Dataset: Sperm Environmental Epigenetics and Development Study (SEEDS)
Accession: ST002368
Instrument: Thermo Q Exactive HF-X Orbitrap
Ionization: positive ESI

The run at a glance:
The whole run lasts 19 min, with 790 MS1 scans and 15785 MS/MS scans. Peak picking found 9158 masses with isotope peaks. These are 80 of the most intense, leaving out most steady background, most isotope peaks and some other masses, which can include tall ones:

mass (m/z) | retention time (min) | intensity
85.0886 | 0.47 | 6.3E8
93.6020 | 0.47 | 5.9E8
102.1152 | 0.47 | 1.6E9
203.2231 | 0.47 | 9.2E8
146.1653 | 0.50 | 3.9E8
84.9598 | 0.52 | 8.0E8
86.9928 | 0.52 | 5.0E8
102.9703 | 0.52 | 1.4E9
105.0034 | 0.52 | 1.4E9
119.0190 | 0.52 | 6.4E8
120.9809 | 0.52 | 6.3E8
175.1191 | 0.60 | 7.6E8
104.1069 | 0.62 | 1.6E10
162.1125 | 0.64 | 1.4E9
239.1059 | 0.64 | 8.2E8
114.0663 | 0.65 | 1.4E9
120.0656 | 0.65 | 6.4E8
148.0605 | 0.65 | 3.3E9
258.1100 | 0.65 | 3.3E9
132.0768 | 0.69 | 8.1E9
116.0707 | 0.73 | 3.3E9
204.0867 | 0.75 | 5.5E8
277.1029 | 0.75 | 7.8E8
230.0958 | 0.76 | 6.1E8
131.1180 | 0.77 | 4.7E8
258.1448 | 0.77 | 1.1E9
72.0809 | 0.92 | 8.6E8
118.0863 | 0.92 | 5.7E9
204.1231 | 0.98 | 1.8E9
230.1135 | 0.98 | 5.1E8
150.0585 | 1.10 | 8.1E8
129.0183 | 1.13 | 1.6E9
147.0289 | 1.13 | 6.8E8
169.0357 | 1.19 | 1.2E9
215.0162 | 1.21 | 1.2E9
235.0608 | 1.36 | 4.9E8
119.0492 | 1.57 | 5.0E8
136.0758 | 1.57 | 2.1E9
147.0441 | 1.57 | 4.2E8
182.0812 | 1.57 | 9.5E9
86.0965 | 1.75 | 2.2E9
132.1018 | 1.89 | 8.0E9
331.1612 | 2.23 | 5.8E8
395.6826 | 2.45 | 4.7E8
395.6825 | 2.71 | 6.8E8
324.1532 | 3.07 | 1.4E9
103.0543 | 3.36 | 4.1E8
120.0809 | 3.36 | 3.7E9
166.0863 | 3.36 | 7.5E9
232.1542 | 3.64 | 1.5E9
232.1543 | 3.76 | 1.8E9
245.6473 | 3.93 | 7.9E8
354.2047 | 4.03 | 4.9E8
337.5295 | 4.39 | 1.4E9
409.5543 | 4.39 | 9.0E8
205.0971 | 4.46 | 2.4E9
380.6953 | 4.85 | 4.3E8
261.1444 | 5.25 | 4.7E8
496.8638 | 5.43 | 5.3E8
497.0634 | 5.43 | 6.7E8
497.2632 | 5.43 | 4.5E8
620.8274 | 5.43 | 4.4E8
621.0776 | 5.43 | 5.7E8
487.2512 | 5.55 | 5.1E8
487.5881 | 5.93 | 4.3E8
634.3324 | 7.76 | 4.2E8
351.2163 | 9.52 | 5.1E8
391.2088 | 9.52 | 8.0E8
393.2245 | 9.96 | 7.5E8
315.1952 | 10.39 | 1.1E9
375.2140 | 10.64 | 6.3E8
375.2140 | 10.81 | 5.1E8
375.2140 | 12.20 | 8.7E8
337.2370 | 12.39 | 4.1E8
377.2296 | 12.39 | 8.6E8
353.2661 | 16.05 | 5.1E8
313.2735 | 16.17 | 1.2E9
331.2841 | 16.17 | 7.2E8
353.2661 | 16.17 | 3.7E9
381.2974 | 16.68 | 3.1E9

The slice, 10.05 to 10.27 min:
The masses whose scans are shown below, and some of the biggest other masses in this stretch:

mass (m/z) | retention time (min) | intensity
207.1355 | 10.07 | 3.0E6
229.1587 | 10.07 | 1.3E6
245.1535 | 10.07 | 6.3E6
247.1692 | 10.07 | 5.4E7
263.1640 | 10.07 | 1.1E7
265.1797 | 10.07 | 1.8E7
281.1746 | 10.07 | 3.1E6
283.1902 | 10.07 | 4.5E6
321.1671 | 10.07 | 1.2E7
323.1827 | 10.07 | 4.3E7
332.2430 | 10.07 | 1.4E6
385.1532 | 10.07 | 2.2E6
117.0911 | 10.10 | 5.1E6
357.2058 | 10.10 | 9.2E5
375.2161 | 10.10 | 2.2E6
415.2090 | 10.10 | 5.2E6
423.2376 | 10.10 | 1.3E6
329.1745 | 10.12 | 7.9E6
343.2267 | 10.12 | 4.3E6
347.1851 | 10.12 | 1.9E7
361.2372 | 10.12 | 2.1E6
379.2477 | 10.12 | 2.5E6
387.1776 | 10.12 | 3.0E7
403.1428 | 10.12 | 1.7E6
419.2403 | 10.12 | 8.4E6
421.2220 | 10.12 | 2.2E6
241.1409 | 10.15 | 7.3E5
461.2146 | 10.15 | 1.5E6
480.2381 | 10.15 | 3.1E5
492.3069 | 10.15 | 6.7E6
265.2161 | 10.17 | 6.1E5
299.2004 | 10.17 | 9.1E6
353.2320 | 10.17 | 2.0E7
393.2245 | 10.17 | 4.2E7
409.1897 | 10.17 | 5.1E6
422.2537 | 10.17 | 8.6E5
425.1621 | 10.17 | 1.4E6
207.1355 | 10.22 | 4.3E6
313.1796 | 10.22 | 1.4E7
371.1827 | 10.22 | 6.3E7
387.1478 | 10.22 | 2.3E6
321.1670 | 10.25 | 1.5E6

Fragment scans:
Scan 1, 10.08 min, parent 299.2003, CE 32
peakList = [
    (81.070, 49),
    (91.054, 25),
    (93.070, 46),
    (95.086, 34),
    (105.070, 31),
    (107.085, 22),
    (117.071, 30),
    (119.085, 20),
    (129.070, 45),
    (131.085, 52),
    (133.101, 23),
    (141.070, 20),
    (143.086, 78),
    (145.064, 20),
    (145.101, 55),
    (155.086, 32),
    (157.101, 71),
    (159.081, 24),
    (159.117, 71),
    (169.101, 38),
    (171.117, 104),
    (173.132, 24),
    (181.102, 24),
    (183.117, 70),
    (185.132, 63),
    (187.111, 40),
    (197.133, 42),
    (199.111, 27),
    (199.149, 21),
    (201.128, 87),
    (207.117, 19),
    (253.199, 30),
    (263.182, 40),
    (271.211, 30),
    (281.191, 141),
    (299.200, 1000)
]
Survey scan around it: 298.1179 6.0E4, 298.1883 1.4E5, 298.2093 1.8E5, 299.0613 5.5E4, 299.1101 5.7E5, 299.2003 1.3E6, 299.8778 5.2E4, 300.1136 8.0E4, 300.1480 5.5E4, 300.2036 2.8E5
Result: Composition C20H27O2+; not identified further.
Fragment ions:
m/z 81.070 C6H9+
m/z 91.054 C7H7+
m/z 93.070 C7H9+
m/z 95.086 C7H11+
m/z 105.070 C8H9+
m/z 107.085 C8H11+
m/z 117.071 C9H9+
m/z 119.085 C9H11+
m/z 129.070 C10H9+
m/z 131.085 C10H11+
m/z 133.101 C10H13+
m/z 141.070 C11H9+
m/z 143.086 C11H11+
m/z 145.064 C10H9O+
m/z 145.101 C11H13+
m/z 155.086 C12H11+
m/z 157.101 C12H13+
m/z 159.081 C11H11O+
m/z 159.117 C12H15+
m/z 169.101 C13H13+
m/z 171.117 C13H15+
m/z 173.132 C13H17+
m/z 181.102 C14H13+
m/z 183.117 C14H15+
m/z 185.132 C14H17+
m/z 187.111 C13H15O+
m/z 197.133 C15H17+
m/z 199.149 C15H19+
m/z 201.128 C14H17O+ (loss of C6H10O)
m/z 281.191 C20H25O+ (loss of H2O)
m/z 299.200 precursor

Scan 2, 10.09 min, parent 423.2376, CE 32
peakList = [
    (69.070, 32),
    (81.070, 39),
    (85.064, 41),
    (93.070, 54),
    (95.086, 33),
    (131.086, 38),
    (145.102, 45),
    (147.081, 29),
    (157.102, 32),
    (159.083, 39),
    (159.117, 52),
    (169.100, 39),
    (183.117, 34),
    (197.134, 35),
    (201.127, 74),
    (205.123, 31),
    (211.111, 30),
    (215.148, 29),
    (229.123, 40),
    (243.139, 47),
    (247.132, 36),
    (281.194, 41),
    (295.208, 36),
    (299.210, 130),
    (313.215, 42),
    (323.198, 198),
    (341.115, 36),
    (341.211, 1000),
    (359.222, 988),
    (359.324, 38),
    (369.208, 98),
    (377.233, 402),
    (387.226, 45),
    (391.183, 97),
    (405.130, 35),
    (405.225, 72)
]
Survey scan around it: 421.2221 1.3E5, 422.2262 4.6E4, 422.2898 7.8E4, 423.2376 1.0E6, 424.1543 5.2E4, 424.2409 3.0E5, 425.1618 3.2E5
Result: Composition C23H35O7+; not identified further.
Fragment ions:
m/z 85.064 C5H9O+
m/z 93.070 C7H9+
m/z 145.102 C11H13+
m/z 159.117 C12H15+
m/z 201.127 C14H17O+
m/z 243.139 C16H19O2+
m/z 341.211 C22H29O3+
m/z 359.222 C22H31O4+ (loss of CH2O2 + H2O)
m/z 377.233 C22H33O5+ (loss of CH2O2)

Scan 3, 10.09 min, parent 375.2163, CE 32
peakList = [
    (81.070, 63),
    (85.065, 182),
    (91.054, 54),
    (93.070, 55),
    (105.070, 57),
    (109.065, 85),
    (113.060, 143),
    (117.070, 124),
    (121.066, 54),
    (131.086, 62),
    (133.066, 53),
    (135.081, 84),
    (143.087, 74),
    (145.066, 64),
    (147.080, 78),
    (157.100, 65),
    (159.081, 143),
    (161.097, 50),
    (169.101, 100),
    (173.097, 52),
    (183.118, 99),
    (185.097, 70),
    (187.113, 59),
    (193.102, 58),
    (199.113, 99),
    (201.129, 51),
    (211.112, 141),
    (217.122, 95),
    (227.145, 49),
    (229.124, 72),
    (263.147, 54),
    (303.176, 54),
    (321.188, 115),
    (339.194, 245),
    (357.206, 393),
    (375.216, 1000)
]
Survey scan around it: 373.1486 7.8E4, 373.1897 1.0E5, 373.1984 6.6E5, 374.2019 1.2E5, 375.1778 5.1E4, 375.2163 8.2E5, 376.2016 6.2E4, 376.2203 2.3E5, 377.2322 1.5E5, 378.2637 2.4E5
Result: Composition C22H31O5+; not identified further.
Fragment ions:
m/z 81.070 C6H9+
m/z 85.065 C5H9O+
m/z 91.054 C7H7+
m/z 93.070 C7H9+
m/z 105.070 C8H9+
m/z 109.065 C7H9O+
m/z 113.060 C6H9O2+
m/z 117.070 C9H9+
m/z 121.066 C8H9O+
m/z 131.086 C10H11+
m/z 133.066 C9H9O+
m/z 135.081 C9H11O+
m/z 143.087 C11H11+
m/z 147.080 C10H11O+
m/z 157.100 C12H13+
m/z 159.081 C11H11O+
m/z 161.097 C11H13O+
m/z 169.101 C13H13+
m/z 173.097 C12H13O+
m/z 185.097 C13H13O+
m/z 211.112 C15H15O+
m/z 217.122 C14H17O2+
m/z 357.206 C22H29O4+ (loss of H2O)
m/z 375.216 precursor
Chance of each structure for C22H30O5 [M+H]+:
Methylprednisolone, CC1=C2CC(=O)C=CC2(C)C2C(O)CC3(C)C(CCC3(O)C(=O)CO)C2C1 0.07
not listed 0.93

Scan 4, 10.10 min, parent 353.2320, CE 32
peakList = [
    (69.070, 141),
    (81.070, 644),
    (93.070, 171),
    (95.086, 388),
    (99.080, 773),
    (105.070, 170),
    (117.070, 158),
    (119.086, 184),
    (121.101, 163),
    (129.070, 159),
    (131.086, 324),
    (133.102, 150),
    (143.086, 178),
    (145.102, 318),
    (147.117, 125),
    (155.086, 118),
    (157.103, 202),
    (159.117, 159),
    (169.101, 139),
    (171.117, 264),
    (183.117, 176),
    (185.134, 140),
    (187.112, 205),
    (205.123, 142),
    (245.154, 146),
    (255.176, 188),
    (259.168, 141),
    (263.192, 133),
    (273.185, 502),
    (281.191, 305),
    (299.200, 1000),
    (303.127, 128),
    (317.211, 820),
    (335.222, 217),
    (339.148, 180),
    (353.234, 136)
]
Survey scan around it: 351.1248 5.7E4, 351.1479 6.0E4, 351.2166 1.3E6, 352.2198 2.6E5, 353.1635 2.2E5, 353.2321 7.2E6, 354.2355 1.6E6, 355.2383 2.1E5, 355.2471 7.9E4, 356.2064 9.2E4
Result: Composition C20H33O5+; not identified further.
Fragment ions:
m/z 69.070 C5H9+
m/z 81.070 C6H9+
m/z 93.070 C7H9+
m/z 95.086 C7H11+
m/z 99.080 C6H11O+
m/z 105.070 C8H9+
m/z 117.070 C9H9+
m/z 119.086 C9H11+
m/z 121.101 C9H13+
m/z 129.070 C10H9+
m/z 131.086 C10H11+
m/z 133.102 C10H13+
m/z 143.086 C11H11+
m/z 145.102 C11H13+
m/z 147.117 C11H15+
m/z 155.086 C12H11+
m/z 159.117 C12H15+
m/z 169.101 C13H13+
m/z 171.117 C13H15+
m/z 183.117 C14H15+
m/z 187.112 C13H15O+
m/z 205.123 C13H17O2+
m/z 273.185 C18H25O2+
m/z 281.191 C20H25O+
m/z 299.200 C20H27O2+ (loss of 3 H2O)
m/z 317.211 C20H29O3+ (loss of 2 H2O)
m/z 335.222 C20H31O4+ (loss of H2O)
m/z 353.234 precursor

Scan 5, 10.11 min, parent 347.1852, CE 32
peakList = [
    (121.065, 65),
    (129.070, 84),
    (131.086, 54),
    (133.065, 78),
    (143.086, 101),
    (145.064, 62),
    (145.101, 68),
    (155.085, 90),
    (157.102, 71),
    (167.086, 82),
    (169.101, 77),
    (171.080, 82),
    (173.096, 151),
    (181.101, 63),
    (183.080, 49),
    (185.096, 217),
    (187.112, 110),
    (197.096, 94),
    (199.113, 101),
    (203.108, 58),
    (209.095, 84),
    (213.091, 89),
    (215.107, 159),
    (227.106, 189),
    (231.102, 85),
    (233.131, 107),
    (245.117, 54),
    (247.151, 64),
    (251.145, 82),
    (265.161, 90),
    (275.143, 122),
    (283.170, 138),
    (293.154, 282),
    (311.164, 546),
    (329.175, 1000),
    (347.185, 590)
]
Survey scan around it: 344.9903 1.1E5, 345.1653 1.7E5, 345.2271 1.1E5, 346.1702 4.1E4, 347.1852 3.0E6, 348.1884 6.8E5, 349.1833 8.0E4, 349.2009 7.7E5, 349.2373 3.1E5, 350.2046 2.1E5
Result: Composition C20H27O5+; not identified further.
Fragment ions:
m/z 121.065 C8H9O+
m/z 129.070 C10H9+
m/z 131.086 C10H11+
m/z 133.065 C9H9O+
m/z 143.086 C11H11+
m/z 145.064 C10H9O+
m/z 145.101 C11H13+
m/z 155.085 C12H11+
m/z 157.102 C12H13+
m/z 167.086 C13H11+
m/z 169.101 C13H13+
m/z 171.080 C12H11O+
m/z 173.096 C12H13O+
m/z 181.101 C14H13+
m/z 183.080 C13H11O+
m/z 185.096 C13H13O+
m/z 187.112 C13H15O+
m/z 197.096 C14H13O+
m/z 199.113 C14H15O+
m/z 203.108 C13H15O2+
m/z 213.091 C14H13O2+
m/z 215.107 C14H15O2+
m/z 227.106 C15H15O2+
m/z 231.102 C14H15O3+
m/z 245.117 C15H17O3+
m/z 275.143 C20H19O+
m/z 283.170 C19H23O2+ (loss of CH2O2 + H2O)
m/z 293.154 C20H21O2+ (loss of 3 H2O)
m/z 311.164 C20H23O3+ (loss of 2 H2O)
m/z 329.175 C20H25O4+ (loss of H2O)
m/z 347.185 precursor

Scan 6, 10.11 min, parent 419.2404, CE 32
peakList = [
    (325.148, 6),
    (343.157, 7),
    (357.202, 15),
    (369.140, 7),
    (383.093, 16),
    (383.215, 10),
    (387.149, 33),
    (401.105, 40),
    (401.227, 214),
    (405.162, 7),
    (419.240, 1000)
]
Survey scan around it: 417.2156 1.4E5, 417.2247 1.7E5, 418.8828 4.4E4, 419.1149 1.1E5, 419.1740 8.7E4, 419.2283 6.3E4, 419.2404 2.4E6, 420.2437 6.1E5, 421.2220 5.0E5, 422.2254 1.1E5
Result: Ion formula probably C22H36NaO6+. A better scan would help confirm this.

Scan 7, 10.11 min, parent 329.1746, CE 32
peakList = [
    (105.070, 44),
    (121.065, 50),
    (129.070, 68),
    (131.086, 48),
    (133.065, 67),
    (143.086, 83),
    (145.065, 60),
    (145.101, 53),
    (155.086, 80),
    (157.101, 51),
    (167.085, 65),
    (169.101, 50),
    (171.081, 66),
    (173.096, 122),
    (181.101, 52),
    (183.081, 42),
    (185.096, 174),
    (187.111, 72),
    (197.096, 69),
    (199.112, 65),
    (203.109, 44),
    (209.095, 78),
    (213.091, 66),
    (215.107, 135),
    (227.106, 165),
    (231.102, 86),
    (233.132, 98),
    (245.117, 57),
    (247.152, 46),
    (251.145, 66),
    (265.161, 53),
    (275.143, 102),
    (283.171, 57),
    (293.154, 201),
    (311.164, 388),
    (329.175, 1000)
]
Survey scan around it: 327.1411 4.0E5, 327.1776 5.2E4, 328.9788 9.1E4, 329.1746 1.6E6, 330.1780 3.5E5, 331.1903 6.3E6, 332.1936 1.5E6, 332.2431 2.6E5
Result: Comes out with scan 5, whose fragments include this mass, so it may be a piece formed before the scan. From this scan alone: Composition C20H25O4+; not identified further.
Fragment ions:
m/z 105.070 C8H9+
m/z 121.065 C8H9O+
m/z 129.070 C10H9+
m/z 131.086 C10H11+
m/z 133.065 C9H9O+
m/z 143.086 C11H11+
m/z 145.065 C10H9O+
m/z 145.101 C11H13+
m/z 155.086 C12H11+
m/z 157.101 C12H13+
m/z 167.085 C13H11+
m/z 169.101 C13H13+
m/z 171.081 C12H11O+
m/z 173.096 C12H13O+
m/z 181.101 C14H13+
m/z 183.081 C13H11O+
m/z 185.096 C13H13O+
m/z 187.111 C13H15O+
m/z 197.096 C14H13O+
m/z 199.112 C14H15O+
m/z 213.091 C14H13O2+
m/z 215.107 C14H15O2+
m/z 227.106 C15H15O2+
m/z 231.102 C14H15O3+ (loss of C6H10O)
m/z 233.132 C18H17+
m/z 245.117 C15H17O3+ (loss of C5H8O)
m/z 275.143 C20H19O+ (loss of 3 H2O)
m/z 293.154 C20H21O2+ (loss of 2 H2O)
m/z 311.164 C20H23O3+ (loss of H2O)
m/z 329.175 precursor

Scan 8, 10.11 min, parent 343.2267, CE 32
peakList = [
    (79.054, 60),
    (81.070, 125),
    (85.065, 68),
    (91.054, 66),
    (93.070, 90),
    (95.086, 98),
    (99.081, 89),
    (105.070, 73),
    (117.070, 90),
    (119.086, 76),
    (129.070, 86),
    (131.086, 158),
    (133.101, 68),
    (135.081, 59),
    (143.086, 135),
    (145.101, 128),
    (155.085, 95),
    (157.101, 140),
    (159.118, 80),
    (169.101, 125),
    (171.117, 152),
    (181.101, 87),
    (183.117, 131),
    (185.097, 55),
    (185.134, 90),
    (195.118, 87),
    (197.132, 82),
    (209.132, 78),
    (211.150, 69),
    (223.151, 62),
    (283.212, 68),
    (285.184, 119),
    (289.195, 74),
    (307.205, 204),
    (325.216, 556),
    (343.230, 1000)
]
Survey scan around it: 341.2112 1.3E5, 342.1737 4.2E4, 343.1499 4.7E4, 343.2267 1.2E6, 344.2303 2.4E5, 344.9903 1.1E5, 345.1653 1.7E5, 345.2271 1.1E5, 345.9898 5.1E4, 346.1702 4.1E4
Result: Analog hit: Gitoxigenin | CC12CCC(O)CC1CCC1C2CCC2(C)C(C3=CC(=O)OC3)C(O)CC12O | [M+H-H2O]+ | delta -30.0106 | -CH2O. Ion formula C22H31O3+. Treat the relationship as a lead only.
Fragment ions:
m/z 79.054 C6H7+
m/z 81.070 C6H9+
m/z 91.054 C7H7+
m/z 93.070 C7H9+
m/z 95.086 C7H11+
m/z 105.070 C8H9+
m/z 117.070 C9H9+
m/z 119.086 C9H11+
m/z 129.070 C10H9+
m/z 131.086 C10H11+
m/z 133.101 C10H13+
m/z 143.086 C11H11+
m/z 145.101 C11H13+
m/z 155.085 C12H11+
m/z 157.101 C12H13+
m/z 159.118 C12H15+
m/z 169.101 C13H13+
m/z 171.117 C13H15+
m/z 181.101 C14H13+
m/z 183.117 C14H15+
m/z 195.118 C15H15+
m/z 197.132 C15H17+
m/z 209.132 C16H17+
m/z 289.195 C22H25+ (loss of 3 H2O)
m/z 307.205 C22H27O+ (loss of 2 H2O)
m/z 325.216 C22H29O2+ (loss of H2O)
m/z 343.230 precursor

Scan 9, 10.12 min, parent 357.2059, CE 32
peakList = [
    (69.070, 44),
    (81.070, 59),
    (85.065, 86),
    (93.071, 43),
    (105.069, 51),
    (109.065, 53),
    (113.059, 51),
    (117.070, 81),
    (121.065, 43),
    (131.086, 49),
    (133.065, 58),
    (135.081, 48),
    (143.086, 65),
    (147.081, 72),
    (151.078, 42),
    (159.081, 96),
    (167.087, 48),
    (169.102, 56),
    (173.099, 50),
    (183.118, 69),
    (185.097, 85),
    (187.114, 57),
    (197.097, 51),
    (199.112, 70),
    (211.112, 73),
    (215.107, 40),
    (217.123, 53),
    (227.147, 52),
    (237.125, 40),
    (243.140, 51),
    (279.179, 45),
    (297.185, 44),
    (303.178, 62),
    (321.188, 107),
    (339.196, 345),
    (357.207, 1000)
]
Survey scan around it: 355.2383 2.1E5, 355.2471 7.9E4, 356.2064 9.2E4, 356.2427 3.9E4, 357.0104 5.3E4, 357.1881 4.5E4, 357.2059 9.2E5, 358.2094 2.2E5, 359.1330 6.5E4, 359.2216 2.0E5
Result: Elutes with scan 3, which has this ion among its fragments, so it may be a piece formed before the scan. Without that clue: Composition C22H29O4+; not identified further.
Fragment ions:
m/z 69.070 C5H9+
m/z 81.070 C6H9+
m/z 85.065 C5H9O+
m/z 93.071 C7H9+
m/z 105.069 C8H9+
m/z 109.065 C7H9O+
m/z 113.059 C6H9O2+
m/z 117.070 C9H9+
m/z 121.065 C8H9O+
m/z 131.086 C10H11+
m/z 133.065 C9H9O+
m/z 135.081 C9H11O+
m/z 143.086 C11H11+
m/z 147.081 C10H11O+
m/z 159.081 C11H11O+
m/z 169.102 C13H13+
m/z 183.118 C14H15+
m/z 185.097 C13H13O+
m/z 199.112 C14H15O+
m/z 211.112 C15H15O+
m/z 215.107 C14H15O2+
m/z 217.123 C14H17O2+
m/z 297.185 C20H25O2+ (loss of C2H4O2)
m/z 339.196 C22H27O3+ (loss of H2O)
m/z 357.207 precursor

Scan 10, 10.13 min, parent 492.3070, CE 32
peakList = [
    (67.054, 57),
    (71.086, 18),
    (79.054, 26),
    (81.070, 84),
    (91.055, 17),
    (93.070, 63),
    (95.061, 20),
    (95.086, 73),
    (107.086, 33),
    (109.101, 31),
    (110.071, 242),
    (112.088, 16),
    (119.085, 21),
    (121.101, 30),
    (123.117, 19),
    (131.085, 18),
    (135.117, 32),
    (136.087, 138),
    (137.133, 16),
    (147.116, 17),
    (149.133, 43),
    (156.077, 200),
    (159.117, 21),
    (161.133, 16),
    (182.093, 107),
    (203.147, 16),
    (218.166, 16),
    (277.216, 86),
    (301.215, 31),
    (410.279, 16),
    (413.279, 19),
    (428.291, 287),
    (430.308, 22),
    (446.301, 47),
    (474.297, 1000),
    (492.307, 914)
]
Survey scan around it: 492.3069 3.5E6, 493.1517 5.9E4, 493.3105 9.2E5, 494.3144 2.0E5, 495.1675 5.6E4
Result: Composition C26H42N3O6+; not identified further.
Fragment ions:
m/z 67.054 C5H7+
m/z 81.070 C6H9+
m/z 93.070 C7H9+
m/z 95.086 C7H11+
m/z 110.071 C5H8N3+
m/z 136.087 C7H10N3+
m/z 149.133 C11H17+
m/z 156.077 C6H10N3O2+
m/z 182.093 C8H12N3O2+
m/z 277.216 C18H29O2+
m/z 428.291 C25H38N3O3+ (loss of CH2O2 + H2O)
m/z 446.301 C25H40N3O4+ (loss of CH2O2)
m/z 474.297 C26H40N3O5+ (loss of H2O)
m/z 492.307 precursor

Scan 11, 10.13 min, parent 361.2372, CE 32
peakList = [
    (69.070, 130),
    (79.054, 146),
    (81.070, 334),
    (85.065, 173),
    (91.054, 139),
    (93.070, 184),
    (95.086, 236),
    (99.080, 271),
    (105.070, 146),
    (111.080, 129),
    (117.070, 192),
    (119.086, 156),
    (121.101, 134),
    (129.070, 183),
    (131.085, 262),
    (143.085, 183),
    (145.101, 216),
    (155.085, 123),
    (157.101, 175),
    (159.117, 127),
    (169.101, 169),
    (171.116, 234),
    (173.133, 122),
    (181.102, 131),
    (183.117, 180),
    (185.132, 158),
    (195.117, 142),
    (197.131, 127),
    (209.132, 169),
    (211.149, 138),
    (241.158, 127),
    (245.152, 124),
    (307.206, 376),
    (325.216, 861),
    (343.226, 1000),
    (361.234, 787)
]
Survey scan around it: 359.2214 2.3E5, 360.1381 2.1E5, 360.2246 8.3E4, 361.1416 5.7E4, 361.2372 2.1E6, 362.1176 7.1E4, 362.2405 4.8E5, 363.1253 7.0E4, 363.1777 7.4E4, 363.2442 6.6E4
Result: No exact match. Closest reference: Gitoxigenin, CC12CCC(O)CC1CCC1C2CCC2(C)C(C3=CC(=O)OC3)C(O)CC12O ([M+H-H2O]+ 373.2373), shifted by -12.0000 (-C). That gives C22H33O4+. The scaffold is a hypothesis.
Fragment ions:
m/z 69.070 C5H9+
m/z 79.054 C6H7+
m/z 81.070 C6H9+
m/z 91.054 C7H7+
m/z 93.070 C7H9+
m/z 95.086 C7H11+
m/z 105.070 C8H9+
m/z 111.080 C7H11O+
m/z 117.070 C9H9+
m/z 119.086 C9H11+
m/z 121.101 C9H13+
m/z 129.070 C10H9+
m/z 131.085 C10H11+
m/z 143.085 C11H11+
m/z 145.101 C11H13+
m/z 155.085 C12H11+
m/z 157.101 C12H13+
m/z 159.117 C12H15+
m/z 169.101 C13H13+
m/z 171.116 C13H15+
m/z 173.133 C13H17+
m/z 181.102 C14H13+
m/z 183.117 C14H15+
m/z 185.132 C14H17+
m/z 195.117 C15H15+
m/z 211.149 C16H19+
m/z 307.206 C22H27O+ (loss of 3 H2O)
m/z 325.216 C22H29O2+ (loss of 2 H2O)
m/z 343.226 C22H31O3+ (loss of H2O)
m/z 361.234 precursor

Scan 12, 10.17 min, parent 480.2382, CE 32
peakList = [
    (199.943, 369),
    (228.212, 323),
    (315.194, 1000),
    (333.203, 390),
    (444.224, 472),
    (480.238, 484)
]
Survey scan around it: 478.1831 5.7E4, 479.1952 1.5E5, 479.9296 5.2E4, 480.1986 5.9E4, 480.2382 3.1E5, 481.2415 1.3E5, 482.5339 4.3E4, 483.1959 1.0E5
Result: Ion formula probably C28H34NO6+.

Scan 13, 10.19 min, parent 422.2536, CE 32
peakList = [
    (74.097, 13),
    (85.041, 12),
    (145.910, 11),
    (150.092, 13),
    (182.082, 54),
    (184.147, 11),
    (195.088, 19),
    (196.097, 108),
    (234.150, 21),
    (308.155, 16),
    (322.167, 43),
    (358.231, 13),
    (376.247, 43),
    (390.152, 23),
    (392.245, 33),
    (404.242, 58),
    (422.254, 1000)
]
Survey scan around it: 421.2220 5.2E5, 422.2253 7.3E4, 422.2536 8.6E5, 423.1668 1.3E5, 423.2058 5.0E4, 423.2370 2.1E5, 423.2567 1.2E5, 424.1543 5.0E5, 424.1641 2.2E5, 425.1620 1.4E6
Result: Composition C23H36NO6+; not identified further.
Fragment ions:
m/z 74.097 C4H12N+
m/z 182.082 C9H12NO3+
m/z 196.097 C10H14NO3+
m/z 234.150 C14H20NO2+
m/z 376.247 C22H34NO4+ (loss of CH2O2)
m/z 404.242 C23H34NO5+ (loss of H2O)
m/z 422.254 precursor

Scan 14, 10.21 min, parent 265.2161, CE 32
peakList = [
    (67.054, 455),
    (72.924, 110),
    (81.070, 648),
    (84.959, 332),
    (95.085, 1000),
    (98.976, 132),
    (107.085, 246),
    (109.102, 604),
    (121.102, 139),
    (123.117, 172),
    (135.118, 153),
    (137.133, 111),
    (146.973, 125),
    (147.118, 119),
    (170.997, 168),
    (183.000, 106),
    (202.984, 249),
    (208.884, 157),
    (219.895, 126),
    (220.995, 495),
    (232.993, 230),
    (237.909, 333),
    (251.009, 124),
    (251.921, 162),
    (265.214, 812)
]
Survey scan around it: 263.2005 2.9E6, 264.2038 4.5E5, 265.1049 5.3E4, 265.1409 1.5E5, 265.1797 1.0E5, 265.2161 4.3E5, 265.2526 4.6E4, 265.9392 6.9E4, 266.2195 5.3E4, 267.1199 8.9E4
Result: Low-mass fragments fit 137.133 C10H17+, 123.117 C9H15+, 95.085 C7H11+, 81.070 C6H9+, 67.054 C5H7+.

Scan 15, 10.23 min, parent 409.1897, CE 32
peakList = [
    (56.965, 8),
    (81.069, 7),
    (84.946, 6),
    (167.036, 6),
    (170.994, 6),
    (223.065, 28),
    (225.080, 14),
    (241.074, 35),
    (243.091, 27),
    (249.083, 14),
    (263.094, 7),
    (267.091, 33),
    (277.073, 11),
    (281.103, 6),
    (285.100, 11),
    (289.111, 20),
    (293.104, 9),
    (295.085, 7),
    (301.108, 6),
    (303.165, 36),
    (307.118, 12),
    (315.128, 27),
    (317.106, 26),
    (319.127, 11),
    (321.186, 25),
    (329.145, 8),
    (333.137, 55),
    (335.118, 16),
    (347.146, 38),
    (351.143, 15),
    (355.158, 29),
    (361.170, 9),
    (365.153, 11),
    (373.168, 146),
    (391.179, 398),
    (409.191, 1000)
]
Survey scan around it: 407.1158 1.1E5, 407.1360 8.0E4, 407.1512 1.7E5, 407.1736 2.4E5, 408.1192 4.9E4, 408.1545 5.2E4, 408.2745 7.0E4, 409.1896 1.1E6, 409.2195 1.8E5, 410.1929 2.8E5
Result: Reads as metal adduct ion.

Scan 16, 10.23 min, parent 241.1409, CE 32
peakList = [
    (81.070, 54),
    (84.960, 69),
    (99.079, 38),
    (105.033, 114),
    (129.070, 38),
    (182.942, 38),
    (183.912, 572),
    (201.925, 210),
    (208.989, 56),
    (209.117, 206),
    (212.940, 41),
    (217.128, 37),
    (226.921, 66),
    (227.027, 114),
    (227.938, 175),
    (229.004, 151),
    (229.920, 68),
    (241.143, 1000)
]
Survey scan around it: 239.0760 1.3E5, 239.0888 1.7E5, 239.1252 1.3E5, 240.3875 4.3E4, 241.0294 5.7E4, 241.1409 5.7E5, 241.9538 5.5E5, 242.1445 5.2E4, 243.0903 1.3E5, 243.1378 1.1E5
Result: Unassigned.

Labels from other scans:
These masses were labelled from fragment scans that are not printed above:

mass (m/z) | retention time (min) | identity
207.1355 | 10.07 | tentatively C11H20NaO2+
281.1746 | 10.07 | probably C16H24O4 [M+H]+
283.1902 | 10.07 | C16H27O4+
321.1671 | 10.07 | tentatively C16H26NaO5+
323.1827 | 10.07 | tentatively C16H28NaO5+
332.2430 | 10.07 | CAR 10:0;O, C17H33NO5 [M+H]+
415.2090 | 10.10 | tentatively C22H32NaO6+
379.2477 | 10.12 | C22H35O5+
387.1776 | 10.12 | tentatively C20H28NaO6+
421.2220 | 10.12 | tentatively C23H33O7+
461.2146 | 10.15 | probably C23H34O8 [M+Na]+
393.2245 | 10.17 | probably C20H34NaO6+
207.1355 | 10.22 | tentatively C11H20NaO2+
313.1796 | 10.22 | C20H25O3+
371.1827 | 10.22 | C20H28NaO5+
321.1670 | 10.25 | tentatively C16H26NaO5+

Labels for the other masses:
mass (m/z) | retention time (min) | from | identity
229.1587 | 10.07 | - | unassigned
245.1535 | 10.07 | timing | probably [M+H-2H2O]+ of the molecule that gives 281.1746 (C16H24O4)
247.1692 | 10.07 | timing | probably [M+H-2H2O]+ of the molecule that gives 283.1902 (C16H26O4)
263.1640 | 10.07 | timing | probably [M+H-H2O]+ of the molecule that gives 281.1746 (C16H24O4)
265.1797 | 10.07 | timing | probably [M+H-H2O]+ of the molecule that gives 283.1902 (C16H26O4)
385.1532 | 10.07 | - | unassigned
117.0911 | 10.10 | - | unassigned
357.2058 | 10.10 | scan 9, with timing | C22H29O4+, probably an in-source fragment of the molecule that gives 375.2161 (C22H31O5+)
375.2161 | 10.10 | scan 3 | C22H31O5+
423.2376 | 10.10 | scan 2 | C23H35O7+
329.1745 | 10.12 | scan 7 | C20H25O4+
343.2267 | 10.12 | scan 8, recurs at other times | C22H31O3+ (perhaps background, or a peak's tail)
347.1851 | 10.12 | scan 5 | C20H27O5+
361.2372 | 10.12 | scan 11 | C22H33O4+
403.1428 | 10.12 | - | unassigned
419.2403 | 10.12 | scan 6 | tentatively C22H36NaO6+
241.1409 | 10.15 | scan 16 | unassigned
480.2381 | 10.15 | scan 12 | tentatively C28H34NO6+
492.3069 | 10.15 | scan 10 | C26H42N3O6+
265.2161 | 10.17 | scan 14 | unassigned
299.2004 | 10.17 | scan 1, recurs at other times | C20H27O2+ (perhaps background, or a peak's tail)
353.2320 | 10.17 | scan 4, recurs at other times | C20H33O5+ (perhaps background, or a peak's tail)
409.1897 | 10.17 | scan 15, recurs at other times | probably a metal adduct ion (perhaps background, or a peak's tail)
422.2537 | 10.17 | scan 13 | C23H36NO6+
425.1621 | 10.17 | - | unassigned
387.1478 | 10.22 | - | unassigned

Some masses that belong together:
- At 10.07 min, 3 masses probably come from one molecule, C16H24O4: 281.1746 [M+H]+, 263.1640 [M+H-H2O]+ and 245.1535 [M+H-2H2O]+.
- At 10.07 min, 3 masses probably come from one molecule, C16H26O4: 283.1902 [M+H]+, 265.1797 [M+H-H2O]+ and 247.1692 [M+H-2H2O]+.